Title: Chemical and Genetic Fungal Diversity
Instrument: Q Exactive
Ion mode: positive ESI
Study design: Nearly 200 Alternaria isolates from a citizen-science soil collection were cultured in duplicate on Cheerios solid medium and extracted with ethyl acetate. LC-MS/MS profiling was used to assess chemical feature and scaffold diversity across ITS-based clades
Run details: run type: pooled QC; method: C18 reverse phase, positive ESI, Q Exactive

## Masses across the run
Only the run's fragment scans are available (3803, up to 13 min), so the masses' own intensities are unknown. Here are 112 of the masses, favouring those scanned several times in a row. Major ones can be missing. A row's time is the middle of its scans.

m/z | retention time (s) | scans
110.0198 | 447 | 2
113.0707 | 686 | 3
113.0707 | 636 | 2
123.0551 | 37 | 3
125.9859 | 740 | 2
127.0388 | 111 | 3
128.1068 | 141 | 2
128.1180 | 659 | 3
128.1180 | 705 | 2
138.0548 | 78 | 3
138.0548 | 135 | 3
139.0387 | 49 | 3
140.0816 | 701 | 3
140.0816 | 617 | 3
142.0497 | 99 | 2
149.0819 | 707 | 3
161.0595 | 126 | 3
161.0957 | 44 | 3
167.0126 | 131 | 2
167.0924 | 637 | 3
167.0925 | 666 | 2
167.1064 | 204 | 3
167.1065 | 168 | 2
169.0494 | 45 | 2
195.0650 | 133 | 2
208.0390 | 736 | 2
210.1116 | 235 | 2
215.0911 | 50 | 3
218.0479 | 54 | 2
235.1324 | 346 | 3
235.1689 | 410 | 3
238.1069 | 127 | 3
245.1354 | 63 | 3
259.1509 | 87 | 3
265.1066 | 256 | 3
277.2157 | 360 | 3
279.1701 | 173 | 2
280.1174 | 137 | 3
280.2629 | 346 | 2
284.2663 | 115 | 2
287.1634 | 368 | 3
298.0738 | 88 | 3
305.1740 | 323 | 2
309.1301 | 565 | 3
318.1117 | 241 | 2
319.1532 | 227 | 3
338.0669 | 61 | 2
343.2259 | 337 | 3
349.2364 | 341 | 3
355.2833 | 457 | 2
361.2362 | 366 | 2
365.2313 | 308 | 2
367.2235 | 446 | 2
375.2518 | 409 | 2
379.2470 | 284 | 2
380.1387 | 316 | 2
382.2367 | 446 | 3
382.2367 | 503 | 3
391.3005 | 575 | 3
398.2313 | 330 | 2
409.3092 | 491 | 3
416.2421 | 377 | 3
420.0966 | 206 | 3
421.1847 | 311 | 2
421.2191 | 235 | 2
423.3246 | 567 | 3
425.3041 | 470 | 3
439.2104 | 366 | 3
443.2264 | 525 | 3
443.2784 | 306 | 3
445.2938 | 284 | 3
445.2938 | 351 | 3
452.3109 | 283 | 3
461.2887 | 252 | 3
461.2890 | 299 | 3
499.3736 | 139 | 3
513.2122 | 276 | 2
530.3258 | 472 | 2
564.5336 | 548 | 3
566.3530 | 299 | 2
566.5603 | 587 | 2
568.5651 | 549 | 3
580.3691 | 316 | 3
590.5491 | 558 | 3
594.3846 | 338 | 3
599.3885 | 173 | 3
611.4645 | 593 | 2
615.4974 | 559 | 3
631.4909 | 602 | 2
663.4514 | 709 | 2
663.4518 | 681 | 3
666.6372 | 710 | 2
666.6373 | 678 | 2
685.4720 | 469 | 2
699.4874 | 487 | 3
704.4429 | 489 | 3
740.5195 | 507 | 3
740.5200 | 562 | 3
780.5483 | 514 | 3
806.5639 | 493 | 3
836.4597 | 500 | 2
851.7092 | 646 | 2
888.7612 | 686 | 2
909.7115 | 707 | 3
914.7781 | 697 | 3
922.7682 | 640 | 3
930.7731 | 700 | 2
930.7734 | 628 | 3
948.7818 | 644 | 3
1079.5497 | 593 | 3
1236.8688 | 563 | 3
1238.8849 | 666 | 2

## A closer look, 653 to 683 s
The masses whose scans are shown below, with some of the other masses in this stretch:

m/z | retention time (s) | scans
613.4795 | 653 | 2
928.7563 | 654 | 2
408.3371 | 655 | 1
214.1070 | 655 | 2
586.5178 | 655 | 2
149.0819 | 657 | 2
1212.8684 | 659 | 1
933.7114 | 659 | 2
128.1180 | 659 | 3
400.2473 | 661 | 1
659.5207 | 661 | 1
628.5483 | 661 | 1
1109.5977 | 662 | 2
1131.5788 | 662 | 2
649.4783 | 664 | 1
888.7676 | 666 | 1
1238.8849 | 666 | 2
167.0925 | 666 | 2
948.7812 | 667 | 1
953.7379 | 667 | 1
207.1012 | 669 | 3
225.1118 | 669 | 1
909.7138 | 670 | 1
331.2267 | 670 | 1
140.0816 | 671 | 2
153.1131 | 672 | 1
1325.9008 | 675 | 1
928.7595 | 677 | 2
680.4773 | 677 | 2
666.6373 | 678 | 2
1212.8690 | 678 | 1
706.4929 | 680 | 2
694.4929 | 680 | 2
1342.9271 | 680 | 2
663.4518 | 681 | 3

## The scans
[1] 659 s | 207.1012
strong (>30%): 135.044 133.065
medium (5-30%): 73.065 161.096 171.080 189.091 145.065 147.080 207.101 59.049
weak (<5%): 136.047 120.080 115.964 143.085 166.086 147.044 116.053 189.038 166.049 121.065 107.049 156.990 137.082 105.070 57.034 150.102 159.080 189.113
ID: The ion is C12H15O3+. Confidence 0.99.
Peak formulas, by exact mass:
- 59.049 = C3H7O+
- 73.065 = C4H9O+
- 133.065 = C9H9O+
- 135.044 = C8H7O2+
- 145.065 = C10H9O+
- 147.080 = C10H11O+
- 161.096 = C11H13O+
- 171.080 = C12H11O+
- 189.091 = C12H13O2+
- 207.101 = C12H15O3+ precursor

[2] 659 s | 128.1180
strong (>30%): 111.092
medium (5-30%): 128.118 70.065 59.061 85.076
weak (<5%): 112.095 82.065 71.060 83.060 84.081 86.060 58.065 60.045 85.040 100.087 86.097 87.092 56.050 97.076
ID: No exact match. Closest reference: 1-Methylhistamine, Cn1cnc(CCN)c1 ([M+H]+ 126.1026), shifted by +2.0157 (+H2). Ion C6H14N3+, neutral C6H13N3. The scaffold is a hypothesis.
Peak formulas, by exact mass:
- 56.050 = C3H6N+
- 58.065 = C3H8N+
- 70.065 = C4H8N+
- 82.065 = C5H8N+
- 83.060 = C4H7N2+
- 84.081 = C5H10N+
- 97.076 = C5H9N2+
- 111.092 = C6H11N2+
- 128.118 = C6H14N3+ precursor

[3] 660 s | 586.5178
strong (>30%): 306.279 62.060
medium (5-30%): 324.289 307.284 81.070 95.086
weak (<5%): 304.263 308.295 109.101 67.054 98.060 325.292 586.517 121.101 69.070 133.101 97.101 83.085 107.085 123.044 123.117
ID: Likely formula C38H67NO3 ([M+H]+, ion C38H68NO3+). Confidence 0.92. Class: Fatty Acyls.
Peak formulas, by exact mass:
- 62.060 = C2H8NO+
- 81.070 = C6H9+
- 95.086 = C7H11+
- 306.279 = C20H36NO+
- 324.289 = C20H38NO2+
- 586.517 = C38H68NO3+ precursor
Possible structures for C38H67NO3 [M+H]+ (probability):
- CCCCCC=CCC=CCCCCCCCC(=O)NCCOC(=O)CCCCCCCC=CCC=CCCCCC (in silico): 0.17
- CCCCCC=CCC=CCCCCCCCC(=O)N(CCO)C(=O)CCCCCCCC=CCC=CCCCCC: 0.14
- other: 0.69

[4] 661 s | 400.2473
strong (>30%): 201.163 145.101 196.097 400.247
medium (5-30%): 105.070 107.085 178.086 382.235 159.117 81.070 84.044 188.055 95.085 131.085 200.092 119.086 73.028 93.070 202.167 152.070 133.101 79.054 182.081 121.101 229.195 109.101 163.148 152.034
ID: [M+H]+ of C24H33NO4. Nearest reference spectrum Altersetin, CC=CC=CC1C=CC2CC(C)CCC2C1(C)C(O)=C1C(=O)C(C(C)O)N=C1O; the fit is partial, so an isomer is as likely. The spectrum does not separate it from CC=CC=CC1C=CC2CC(C)CCC2C1(C)C(=O)c1c(O)[nH]c(C(C)O)c1O.
Peak formulas, by exact mass:
- 79.054 = C6H7+
- 81.070 = C6H9+
- 84.044 = C4H6NO+
- 93.070 = C7H9+
- 95.085 = C7H11+
- 105.070 = C8H9+
- 107.085 = C8H11+
- 109.101 = C8H13+
- 119.086 = C9H11+
- 121.101 = C9H13+
- 131.085 = C10H11+
- 133.101 = C10H13+
- 145.101 = C11H13+
- 152.034 = C7H6NO3+
- 152.070 = C8H10NO2+
- 159.117 = C12H15+
- 163.148 = C12H19+
- 178.086 = C10H12NO2+
- 182.081 = C9H12NO3+
- 196.097 = C10H14NO3+
- 201.163 = C15H21+
- 400.247 = C24H34NO4+ precursor

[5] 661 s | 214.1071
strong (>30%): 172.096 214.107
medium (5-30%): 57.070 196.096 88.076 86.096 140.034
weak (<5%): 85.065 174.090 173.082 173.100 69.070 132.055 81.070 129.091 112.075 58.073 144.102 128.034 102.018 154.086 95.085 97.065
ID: The ion is C10H16NO4+. Confidence 1.00.
Peak formulas, by exact mass:
- 57.070 = C4H9+
- 85.065 = C5H9O+
- 86.096 = C5H12N+
- 88.076 = C4H10NO+
- 140.034 = C6H6NO3+
- 172.096 = C8H14NO3+
- 196.096 = C10H14NO3+
- 214.107 = C10H16NO4+ precursor

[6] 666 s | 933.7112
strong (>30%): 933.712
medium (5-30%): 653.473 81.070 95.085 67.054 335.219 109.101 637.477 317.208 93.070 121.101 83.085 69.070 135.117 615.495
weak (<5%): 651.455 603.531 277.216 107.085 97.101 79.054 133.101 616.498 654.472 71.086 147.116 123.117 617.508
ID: Best ion formula, uncertain: C57H98NaO8+.
Peak formulas, by exact mass:
- 67.054 = C5H7+
- 69.070 = C5H9+
- 71.086 = C5H11+
- 79.054 = C6H7+
- 81.070 = C6H9+
- 83.085 = C6H11+
- 93.070 = C7H9+
- 95.085 = C7H11+
- 97.101 = C7H13+
- 107.085 = C8H11+
- 109.101 = C8H13+
- 121.101 = C9H13+
- 123.117 = C9H15+
- 133.101 = C10H13+
- 135.117 = C10H15+
- 147.116 = C11H15+
- 277.216 = C18H29O2+
- 317.208 = C18H30NaO3+
- 335.219 = C18H32NaO4+
- 603.531 = C37H72NaO4+
- 637.477 = C39H66NaO5+
- 653.473 = C39H66NaO6+
- 933.712 = C57H98NaO8+ precursor

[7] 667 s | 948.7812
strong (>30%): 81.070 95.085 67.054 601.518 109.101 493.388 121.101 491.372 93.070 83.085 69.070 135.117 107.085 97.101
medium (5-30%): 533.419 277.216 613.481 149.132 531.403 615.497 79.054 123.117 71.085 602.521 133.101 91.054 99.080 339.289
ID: Best ion formula, uncertain: C57H106NO9+.
Peak formulas, by exact mass:
- 67.054 = C5H7+
- 69.070 = C5H9+
- 71.085 = C5H11+
- 79.054 = C6H7+
- 81.070 = C6H9+
- 83.085 = C6H11+
- 91.054 = C7H7+
- 93.070 = C7H9+
- 95.085 = C7H11+
- 97.101 = C7H13+
- 99.080 = C6H11O+
- 107.085 = C8H11+
- 109.101 = C8H13+
- 121.101 = C9H13+
- 123.117 = C9H15+
- 133.101 = C10H13+
- 135.117 = C10H15+
- 149.132 = C11H17+
- 277.216 = C18H29O2+
- 339.289 = C21H39O3+
- 491.372 = C30H51O5+
- 493.388 = C30H53O5+
- 531.403 = C33H55O5+
- 533.419 = C33H57O5+
- 601.518 = C39H69O4+
- 615.497 = C39H67O5+

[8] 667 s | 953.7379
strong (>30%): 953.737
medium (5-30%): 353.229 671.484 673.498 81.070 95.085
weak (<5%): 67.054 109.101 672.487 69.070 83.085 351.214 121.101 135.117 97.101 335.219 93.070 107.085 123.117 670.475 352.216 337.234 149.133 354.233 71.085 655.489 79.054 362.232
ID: Best ion formula, uncertain: C57H102NaO9+.
Peak formulas, by exact mass:
- 67.054 = C5H7+
- 69.070 = C5H9+
- 71.085 = C5H11+
- 79.054 = C6H7+
- 81.070 = C6H9+
- 83.085 = C6H11+
- 93.070 = C7H9+
- 95.085 = C7H11+
- 97.101 = C7H13+
- 107.085 = C8H11+
- 109.101 = C8H13+
- 121.101 = C9H13+
- 123.117 = C9H15+
- 135.117 = C10H15+
- 149.133 = C11H17+
- 335.219 = C18H32NaO4+
- 337.234 = C18H34NaO4+
- 351.214 = C18H32NaO5+
- 353.229 = C18H34NaO5+
- 655.489 = C39H68NaO6+
- 671.484 = C39H68NaO7+
- 673.498 = C39H70NaO7+
- 953.737 = C57H102NaO9+ precursor

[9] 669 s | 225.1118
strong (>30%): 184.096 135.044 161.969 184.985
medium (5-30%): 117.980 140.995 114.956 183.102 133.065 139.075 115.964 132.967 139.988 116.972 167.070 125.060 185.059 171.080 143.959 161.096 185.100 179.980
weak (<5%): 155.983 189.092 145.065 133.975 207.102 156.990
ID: Best ion formula, uncertain: C12H17O4+. Much of the strong signal is not assigned to this ion.

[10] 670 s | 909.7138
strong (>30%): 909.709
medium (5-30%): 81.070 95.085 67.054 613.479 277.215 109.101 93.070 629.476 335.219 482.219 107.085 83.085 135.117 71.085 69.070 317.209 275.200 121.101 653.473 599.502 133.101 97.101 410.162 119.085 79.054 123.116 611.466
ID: Best ion formula, uncertain: C55H98NaO8+.
Peak formulas, by exact mass:
- 67.054 = C5H7+
- 69.070 = C5H9+
- 71.085 = C5H11+
- 79.054 = C6H7+
- 81.070 = C6H9+
- 83.085 = C6H11+
- 93.070 = C7H9+
- 95.085 = C7H11+
- 97.101 = C7H13+
- 107.085 = C8H11+
- 109.101 = C8H13+
- 119.085 = C9H11+
- 121.101 = C9H13+
- 123.116 = C9H15+
- 133.101 = C10H13+
- 135.117 = C10H15+
- 275.200 = C18H27O2+
- 277.215 = C18H29O2+
- 317.209 = C18H30NaO3+
- 335.219 = C18H32NaO4+
- 599.502 = C39H67O4+
- 613.479 = C37H66NaO5+
- 653.473 = C39H66NaO6+
- 909.709 = C55H98NaO8+ precursor

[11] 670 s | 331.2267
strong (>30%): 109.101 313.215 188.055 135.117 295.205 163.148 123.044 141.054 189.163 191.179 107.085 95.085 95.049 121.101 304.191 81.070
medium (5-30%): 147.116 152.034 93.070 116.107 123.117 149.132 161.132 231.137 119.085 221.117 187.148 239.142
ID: Likely formula C21H30O3 ([M+H]+, ion C21H31O3+). Confidence 0.86. Class: Prenol lipids.
Peak formulas, by exact mass:
- 81.070 = C6H9+
- 93.070 = C7H9+
- 95.049 = C6H7O+
- 95.085 = C7H11+
- 107.085 = C8H11+
- 109.101 = C8H13+
- 119.085 = C9H11+
- 121.101 = C9H13+
- 123.044 = C7H7O2+
- 123.117 = C9H15+
- 135.117 = C10H15+
- 141.054 = C7H9O3+
- 147.116 = C11H15+
- 149.132 = C11H17+
- 161.132 = C12H17+
- 163.148 = C12H19+
- 187.148 = C14H19+
- 189.163 = C14H21+
- 191.179 = C14H23+
- 221.117 = C13H17O3+
- 231.137 = C15H19O2+
- 295.205 = C21H27O+
- 313.215 = C21H29O2+

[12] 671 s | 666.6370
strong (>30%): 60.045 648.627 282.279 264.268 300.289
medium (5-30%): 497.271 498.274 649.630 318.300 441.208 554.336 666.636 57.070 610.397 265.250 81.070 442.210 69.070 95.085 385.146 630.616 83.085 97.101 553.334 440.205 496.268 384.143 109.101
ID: A weak lead: Cer 42:1;O3, C42H83NO4, [M+H]+. Confidence 0.51.
Peak formulas, by exact mass:
- 57.070 = C4H9+
- 60.045 = C2H6NO+
- 69.070 = C5H9+
- 81.070 = C6H9+
- 83.085 = C6H11+
- 95.085 = C7H11+
- 97.101 = C7H13+
- 109.101 = C8H13+
- 264.268 = C18H34N+
- 282.279 = C18H36NO+
- 300.289 = C18H38NO2+
- 318.300 = C18H40NO3+
- 630.616 = C42H80NO2+
- 648.627 = C42H82NO3+
- 666.636 = C42H84NO4+ precursor

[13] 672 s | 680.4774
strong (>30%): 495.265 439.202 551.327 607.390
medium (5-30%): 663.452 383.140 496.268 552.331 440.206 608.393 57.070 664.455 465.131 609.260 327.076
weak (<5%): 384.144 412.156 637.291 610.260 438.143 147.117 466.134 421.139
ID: Likely Tris(2,4-di-tert-butylphenyl)phosphate, CC(C)(C)c1ccc(OP(=O)(Oc2ccc(C(C)(C)C)cc2C(C)(C)C)Oc2ccc(C(C)(C)C)cc2C(C)(C)C)c(C(C)(C)C)c1 (C42H63O4P, [M+NH4]+). Confidence 0.86. Class: Organic phosphoric acids and derivatives.
Peak formulas, by exact mass:
- 57.070 = C4H9+
- 383.140 = C22H24O4P+
- 439.202 = C26H32O4P+
- 495.265 = C30H40O4P+
- 551.327 = C34H48O4P+
- 607.390 = C38H56O4P+
- 663.452 = C42H64O4P+
Possible structures for C42H63O4P [M+NH4]+ (probability):
- Tris(2,4-di-tert-butylphenyl)phosphate, CC(C)(C)c1ccc(OP(=O)(Oc2ccc(C(C)(C)C)cc2C(C)(C)C)Oc2ccc(C(C)(C)C)cc2C(C)(C)C)c(C(C)(C)C)c1: 0.86
- other: 0.14

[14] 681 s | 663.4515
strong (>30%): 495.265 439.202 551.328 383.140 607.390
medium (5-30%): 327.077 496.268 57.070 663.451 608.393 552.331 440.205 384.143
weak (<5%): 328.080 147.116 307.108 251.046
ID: Elutes with scan 13, and the two masses fit one molecule, C42H63O4P, as [M+NH4]+ there and [M+H]+ here. Level 2: Tris(2,4-di-tert-butylphenyl)phosphate | C42H63O4P | [M+H]+ | c1c(C(C)(C)C)ccc(OP(=O)(Oc2ccc(C(C)(C)C)cc2C(C)(C)C)Oc2ccc(C(C)(C)C)cc2C(C)(C)C)c1C(C)(C)C.
Peak formulas, by exact mass:
- 327.077 = C18H16O4P+
- 383.140 = C22H24O4P+
- 439.202 = C26H32O4P+
- 495.265 = C30H40O4P+
- 551.328 = C34H48O4P+
- 607.390 = C38H56O4P+
- 663.451 = C42H64O4P+ precursor

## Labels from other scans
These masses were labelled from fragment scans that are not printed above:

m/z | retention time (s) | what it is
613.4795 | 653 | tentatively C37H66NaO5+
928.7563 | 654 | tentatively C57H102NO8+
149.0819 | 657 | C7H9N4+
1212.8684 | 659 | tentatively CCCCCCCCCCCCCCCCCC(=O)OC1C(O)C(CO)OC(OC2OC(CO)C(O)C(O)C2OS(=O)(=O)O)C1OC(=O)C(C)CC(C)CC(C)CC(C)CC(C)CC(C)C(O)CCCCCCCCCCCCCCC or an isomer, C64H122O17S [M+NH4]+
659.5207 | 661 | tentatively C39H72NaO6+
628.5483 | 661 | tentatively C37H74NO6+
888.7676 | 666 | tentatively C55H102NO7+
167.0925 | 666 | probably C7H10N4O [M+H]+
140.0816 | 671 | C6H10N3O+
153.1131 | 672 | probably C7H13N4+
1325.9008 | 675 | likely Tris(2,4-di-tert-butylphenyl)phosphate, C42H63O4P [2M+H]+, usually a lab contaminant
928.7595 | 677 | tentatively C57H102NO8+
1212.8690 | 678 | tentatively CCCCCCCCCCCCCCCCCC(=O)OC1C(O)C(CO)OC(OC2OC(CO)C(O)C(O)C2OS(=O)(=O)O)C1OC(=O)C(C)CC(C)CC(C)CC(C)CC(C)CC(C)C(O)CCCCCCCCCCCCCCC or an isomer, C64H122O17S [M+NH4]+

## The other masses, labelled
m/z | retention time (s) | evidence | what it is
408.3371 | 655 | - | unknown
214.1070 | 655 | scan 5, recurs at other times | C10H16NO4+ (perhaps background, or a peak's tail)
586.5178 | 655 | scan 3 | probably C38H67NO3 [M+H]+
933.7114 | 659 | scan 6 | tentatively C57H98NaO8+
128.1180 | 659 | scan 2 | probably C6H13N3 [M+H]+
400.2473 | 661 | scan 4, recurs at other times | tentatively Altersetin or an isomer, C24H33NO4 [M+H]+ (perhaps background, or a peak's tail)
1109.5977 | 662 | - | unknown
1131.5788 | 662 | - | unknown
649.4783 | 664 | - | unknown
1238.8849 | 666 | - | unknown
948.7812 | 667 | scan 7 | tentatively C57H106NO9+
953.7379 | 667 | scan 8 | tentatively C57H102NaO9+
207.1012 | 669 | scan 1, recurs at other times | C12H15O3+ (perhaps background, or a peak's tail)
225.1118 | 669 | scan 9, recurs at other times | tentatively C12H17O4+ (the spectrum may be mixed) (perhaps background, or a peak's tail)
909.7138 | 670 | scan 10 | tentatively C55H98NaO8+
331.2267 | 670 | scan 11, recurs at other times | probably C21H30O3 [M+H]+ (perhaps background, or a peak's tail)
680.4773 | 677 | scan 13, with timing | probably [M+NH4]+ of the molecule that gives 663.4518 (putatively Tris(2,4-di-tert-butylphenyl)phosphate), usually a lab contaminant
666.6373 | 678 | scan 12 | tentatively Cer 42:1;O3, C42H83NO4 [M+H]+
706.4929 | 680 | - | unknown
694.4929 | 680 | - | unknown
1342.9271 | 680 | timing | probably [2M+NH4]+ of the molecule that gives 663.4518 (putatively Tris(2,4-di-tert-butylphenyl)phosphate), usually a lab contaminant
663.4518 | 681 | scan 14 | putatively Tris(2,4-di-tert-butylphenyl)phosphate, C42H63O4P [M+H]+, usually a lab contaminant

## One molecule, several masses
- At 681 s, 3 masses probably come from one molecule, putatively Tris(2,4-di-tert-butylphenyl)phosphate (C42H63O4P), usually a lab contaminant: 663.4518 [M+H]+, 680.4773 [M+NH4]+ and 1342.9271 [2M+NH4]+.